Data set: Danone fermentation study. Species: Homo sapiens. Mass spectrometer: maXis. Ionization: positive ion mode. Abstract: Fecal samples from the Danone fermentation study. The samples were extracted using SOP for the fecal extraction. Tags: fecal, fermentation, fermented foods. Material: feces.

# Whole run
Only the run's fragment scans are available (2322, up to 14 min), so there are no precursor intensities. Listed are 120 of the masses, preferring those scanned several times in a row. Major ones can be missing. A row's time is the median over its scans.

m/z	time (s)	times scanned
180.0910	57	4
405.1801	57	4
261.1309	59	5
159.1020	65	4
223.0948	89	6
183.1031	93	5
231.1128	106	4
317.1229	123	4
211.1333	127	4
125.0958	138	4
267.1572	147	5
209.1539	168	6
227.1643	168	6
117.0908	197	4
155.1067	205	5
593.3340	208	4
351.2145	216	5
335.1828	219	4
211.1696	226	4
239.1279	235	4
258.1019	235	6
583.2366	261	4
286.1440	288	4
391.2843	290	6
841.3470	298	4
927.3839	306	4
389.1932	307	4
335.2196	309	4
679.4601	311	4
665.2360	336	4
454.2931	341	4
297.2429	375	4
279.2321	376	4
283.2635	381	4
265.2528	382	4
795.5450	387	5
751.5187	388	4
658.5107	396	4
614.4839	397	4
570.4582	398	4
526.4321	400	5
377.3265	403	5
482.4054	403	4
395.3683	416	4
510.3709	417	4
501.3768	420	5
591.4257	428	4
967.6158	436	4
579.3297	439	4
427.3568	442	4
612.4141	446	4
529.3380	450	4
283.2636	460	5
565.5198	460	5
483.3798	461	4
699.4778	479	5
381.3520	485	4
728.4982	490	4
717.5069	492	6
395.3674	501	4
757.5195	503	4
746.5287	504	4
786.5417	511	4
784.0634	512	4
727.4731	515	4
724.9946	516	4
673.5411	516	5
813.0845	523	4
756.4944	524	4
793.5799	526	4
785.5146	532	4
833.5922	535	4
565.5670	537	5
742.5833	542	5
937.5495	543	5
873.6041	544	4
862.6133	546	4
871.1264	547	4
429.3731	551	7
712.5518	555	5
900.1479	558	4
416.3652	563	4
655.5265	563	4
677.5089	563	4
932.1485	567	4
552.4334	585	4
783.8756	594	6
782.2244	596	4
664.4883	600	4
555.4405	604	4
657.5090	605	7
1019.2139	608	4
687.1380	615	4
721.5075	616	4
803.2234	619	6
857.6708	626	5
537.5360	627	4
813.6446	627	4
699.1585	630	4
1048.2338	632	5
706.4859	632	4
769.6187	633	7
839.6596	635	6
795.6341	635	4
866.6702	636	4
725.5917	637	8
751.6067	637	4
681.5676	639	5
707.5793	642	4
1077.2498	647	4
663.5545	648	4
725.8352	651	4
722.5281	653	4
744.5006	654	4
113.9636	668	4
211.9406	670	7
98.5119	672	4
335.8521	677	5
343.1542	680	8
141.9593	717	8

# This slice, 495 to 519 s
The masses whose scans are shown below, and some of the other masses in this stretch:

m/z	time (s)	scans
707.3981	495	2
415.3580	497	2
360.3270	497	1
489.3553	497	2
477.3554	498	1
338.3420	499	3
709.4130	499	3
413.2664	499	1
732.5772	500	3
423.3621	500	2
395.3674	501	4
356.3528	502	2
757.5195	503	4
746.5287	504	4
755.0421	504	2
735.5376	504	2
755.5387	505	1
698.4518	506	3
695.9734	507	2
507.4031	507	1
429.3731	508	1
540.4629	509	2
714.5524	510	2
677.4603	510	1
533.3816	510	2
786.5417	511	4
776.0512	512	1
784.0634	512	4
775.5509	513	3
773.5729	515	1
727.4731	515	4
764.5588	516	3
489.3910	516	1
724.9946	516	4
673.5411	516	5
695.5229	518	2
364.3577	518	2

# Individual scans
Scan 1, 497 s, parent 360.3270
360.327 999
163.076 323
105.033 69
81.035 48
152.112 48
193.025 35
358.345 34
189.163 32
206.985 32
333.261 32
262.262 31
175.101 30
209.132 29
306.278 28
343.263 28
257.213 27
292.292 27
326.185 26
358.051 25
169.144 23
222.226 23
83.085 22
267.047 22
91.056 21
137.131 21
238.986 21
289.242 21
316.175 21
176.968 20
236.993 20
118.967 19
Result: Low-mass fragments fit 83.085 C6H11+.

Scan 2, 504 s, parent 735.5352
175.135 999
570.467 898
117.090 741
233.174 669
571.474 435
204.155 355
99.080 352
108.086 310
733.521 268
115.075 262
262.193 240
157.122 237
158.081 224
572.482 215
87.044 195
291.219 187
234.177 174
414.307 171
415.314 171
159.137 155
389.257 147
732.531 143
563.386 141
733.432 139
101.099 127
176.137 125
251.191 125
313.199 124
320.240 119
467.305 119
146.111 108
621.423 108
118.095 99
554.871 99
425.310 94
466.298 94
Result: Low-mass fragments fit 158.081 C7H12NO3+, 87.044 C4H7O2+.

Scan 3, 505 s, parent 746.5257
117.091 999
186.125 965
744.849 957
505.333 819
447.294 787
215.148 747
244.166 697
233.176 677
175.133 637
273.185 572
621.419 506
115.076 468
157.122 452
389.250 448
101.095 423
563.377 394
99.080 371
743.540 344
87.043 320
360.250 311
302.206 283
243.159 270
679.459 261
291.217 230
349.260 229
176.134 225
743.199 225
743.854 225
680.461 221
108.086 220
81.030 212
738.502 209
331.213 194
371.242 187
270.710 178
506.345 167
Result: Low-mass fragments fit 157.122 C9H17O2+, 115.076 C6H11O2+, 99.080 C6H11O+, 87.043 C4H7O2+.

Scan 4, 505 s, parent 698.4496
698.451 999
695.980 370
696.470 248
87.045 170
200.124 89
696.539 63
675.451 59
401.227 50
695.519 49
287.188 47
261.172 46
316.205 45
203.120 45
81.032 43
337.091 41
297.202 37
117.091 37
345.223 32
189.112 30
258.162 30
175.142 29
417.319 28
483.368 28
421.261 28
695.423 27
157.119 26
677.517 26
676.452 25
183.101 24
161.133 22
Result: Low-mass fragments fit 161.133 C12H17+, 87.045 C4H7O2+.

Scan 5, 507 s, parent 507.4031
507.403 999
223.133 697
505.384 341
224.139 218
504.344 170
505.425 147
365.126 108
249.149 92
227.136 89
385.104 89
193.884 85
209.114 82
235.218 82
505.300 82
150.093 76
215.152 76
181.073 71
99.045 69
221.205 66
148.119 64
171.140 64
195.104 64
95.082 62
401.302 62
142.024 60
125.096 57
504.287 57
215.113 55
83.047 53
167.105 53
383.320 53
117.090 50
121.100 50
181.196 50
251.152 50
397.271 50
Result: Ion formula probably C29H56NaO5+. A better scan would help confirm this.

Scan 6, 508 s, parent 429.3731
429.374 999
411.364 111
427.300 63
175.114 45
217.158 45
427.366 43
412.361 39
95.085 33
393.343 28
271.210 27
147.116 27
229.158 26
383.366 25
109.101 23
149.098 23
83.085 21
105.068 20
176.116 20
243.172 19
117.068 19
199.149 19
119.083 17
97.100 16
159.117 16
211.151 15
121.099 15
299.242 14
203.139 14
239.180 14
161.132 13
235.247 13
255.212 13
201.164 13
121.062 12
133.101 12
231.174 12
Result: Ion formula C29H49O2+; adduct and structure open.

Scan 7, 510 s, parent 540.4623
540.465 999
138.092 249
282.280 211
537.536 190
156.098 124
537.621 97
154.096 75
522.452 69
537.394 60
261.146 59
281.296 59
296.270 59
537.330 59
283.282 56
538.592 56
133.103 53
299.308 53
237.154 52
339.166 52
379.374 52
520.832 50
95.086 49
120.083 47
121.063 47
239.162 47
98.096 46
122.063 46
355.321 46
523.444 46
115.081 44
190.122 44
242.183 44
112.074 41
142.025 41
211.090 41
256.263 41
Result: Ion formula probably C32H62NO5+.

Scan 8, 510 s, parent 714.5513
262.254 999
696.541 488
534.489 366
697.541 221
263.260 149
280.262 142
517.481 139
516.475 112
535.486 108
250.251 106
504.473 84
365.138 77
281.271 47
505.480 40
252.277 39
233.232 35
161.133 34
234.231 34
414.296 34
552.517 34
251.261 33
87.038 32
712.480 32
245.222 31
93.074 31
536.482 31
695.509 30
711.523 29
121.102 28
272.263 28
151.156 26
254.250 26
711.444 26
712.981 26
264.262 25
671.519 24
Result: Tentatively the lipid HexCer 34:2;O3 (C40H75NO9, [M+H]+).
Peak formulas, by exact mass:
  250.251 C17H32N+
  262.254 C18H32N+
  280.262 C18H34NO+
  516.475 C34H62NO2+
  517.481 C31H65O5+
  534.489 C34H64NO3+
  535.486 C38H63O+
  696.541 C40H74NO8+ (H2O lost)

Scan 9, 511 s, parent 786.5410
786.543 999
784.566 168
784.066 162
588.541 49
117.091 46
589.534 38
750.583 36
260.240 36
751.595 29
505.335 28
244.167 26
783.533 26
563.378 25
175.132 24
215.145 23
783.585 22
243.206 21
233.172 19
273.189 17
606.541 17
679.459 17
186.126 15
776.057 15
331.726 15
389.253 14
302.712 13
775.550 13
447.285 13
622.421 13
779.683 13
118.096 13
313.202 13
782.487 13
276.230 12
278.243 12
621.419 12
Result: Ion formula probably C46H77NO7P+. A better scan would help confirm this.

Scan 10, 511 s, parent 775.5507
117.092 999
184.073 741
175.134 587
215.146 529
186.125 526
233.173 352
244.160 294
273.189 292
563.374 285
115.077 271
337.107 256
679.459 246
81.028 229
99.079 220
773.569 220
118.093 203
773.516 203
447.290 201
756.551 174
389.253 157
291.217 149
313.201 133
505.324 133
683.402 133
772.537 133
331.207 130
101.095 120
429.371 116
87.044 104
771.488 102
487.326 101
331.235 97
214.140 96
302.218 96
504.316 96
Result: Low-mass fragments fit 117.092 C6H13O2+, 87.044 C4H7O2+.

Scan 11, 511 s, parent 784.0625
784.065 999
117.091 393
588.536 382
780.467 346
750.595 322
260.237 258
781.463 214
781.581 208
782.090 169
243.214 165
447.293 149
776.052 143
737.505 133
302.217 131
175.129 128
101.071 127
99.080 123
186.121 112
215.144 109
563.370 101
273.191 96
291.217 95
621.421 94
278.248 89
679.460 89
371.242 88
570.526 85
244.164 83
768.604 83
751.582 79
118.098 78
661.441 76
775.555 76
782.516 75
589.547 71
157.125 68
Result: Low-mass fragments fit 117.091 C6H13O2+, 101.071 C4H9N2O+.

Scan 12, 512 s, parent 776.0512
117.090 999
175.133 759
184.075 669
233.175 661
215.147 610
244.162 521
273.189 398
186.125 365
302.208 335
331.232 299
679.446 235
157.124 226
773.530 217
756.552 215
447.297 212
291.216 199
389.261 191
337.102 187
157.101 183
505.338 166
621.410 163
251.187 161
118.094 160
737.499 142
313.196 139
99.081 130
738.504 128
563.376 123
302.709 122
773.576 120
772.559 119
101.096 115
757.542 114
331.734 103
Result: Low-mass fragments fit 157.101 C12H13+, 101.096 C6H13O+, 99.081 C6H11O+.

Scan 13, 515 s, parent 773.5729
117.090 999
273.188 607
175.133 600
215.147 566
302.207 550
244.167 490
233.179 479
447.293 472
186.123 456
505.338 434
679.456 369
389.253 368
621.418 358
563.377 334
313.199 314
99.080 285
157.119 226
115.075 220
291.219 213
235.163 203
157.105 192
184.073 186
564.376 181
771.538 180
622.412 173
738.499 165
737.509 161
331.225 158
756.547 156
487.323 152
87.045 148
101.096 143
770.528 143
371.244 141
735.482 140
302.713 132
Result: Precursor loses NH3 to 756.547. Low-mass fragments fit 87.045 C4H7O2+.

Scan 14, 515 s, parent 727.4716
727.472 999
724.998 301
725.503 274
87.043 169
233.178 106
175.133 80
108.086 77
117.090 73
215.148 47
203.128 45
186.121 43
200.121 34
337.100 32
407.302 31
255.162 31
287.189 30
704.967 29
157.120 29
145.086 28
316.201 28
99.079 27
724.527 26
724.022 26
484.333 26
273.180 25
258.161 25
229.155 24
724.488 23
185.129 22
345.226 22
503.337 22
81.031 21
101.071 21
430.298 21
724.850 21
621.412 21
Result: Low-mass fragments fit 145.086 C7H13O3+, 101.071 C4H9N2O+, 87.043 C4H7O2+.

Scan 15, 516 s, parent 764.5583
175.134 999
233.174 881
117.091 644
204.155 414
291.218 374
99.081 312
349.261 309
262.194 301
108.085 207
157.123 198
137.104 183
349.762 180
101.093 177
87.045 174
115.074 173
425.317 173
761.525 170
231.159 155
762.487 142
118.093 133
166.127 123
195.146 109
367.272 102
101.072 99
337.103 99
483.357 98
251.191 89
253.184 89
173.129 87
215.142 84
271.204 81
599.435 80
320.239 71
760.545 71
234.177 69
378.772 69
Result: Tentatively the lipid PC 36:4 (C44H80NO8P, [M+H-H2O]+). A better scan would help confirm this.
Peak formulas, by exact mass:
  87.045 C4H7O2+
  99.081 C6H11O+
  115.074 C6H11O2+
  117.091 C6H13O2+
  157.123 C9H17O2+
  175.134 C9H19O3+
  215.142 C15H19O+
  231.159 C12H23O4+
  233.174 C12H25O4+
  271.204 C19H27O+
  349.261 C21H35NO3+•
  367.272 C21H37NO4+•
  425.317 C25H46O3P+
  483.357 C28H52O4P+

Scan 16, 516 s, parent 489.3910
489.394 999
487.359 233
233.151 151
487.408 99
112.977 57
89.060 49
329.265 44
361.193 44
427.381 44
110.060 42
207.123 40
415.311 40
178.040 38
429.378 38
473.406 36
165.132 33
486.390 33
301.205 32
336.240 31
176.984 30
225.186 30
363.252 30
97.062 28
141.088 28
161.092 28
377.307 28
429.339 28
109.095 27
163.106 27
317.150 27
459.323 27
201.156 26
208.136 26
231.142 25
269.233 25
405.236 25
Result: Low-mass fragments fit 161.092 C6H13N2O3+, 110.060 C6H8NO+, 89.060 C4H9O2+. Commonly read as 89.060 (polyethylene glycol unit), though other structures fit.

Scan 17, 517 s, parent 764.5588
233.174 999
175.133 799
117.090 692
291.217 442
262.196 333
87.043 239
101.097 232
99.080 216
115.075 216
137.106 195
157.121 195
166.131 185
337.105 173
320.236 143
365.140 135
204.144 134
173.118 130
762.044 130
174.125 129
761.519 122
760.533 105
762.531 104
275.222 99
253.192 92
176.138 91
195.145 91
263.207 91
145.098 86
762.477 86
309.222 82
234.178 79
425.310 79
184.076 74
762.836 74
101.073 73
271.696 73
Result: Tentatively the lipid PC 36:4 (C44H80NO8P, [M+H-H2O]+). A better scan would help confirm this.
Peak formulas, by exact mass:
  87.043 C4H7O2+
  99.080 C6H11O+
  101.097 C6H13O+
  115.075 C6H11O2+
  117.090 C6H13O2+
  175.133 C9H19O3+
  184.076 C12H10NO+
  233.174 C12H25O4+
  253.192 C12H30O3P+
  275.222 C15H31O4+
  309.222 C22H29O+

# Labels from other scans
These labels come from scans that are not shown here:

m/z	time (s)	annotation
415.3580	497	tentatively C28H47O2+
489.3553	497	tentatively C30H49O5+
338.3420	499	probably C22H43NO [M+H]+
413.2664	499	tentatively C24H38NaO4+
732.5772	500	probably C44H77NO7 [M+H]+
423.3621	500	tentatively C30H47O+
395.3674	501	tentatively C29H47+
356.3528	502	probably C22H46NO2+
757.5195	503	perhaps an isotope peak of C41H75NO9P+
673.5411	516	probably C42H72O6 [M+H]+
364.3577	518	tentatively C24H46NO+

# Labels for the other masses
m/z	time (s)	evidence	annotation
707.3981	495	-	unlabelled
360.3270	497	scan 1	unlabelled
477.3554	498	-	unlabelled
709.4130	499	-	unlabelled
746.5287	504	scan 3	unlabelled
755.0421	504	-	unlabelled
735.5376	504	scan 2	unlabelled
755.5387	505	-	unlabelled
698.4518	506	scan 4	unlabelled
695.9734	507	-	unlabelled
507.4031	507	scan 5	tentatively C29H56NaO5+
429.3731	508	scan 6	probably C29H49O2+
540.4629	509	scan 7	tentatively C32H62NO5+
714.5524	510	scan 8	tentatively HexCer 34:2;O3, C40H75NO9 [M+H]+
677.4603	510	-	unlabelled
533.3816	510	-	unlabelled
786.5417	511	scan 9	tentatively C46H77NO7P+
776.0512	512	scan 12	unlabelled
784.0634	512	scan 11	unlabelled
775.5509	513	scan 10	unlabelled
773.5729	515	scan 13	unlabelled
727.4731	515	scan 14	unlabelled
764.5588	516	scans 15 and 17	tentatively PC 36:4, C44H80NO8P [M+H-H2O]+
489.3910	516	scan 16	unlabelled
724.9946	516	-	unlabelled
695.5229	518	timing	probably [M+Na]+ of the molecule that gives 673.5411 (C42H72O6)

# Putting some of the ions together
- At 516 s, 2 masses probably come from one molecule, C42H72O6: 673.5411 [M+H]+ and 695.5229 [M+Na]+.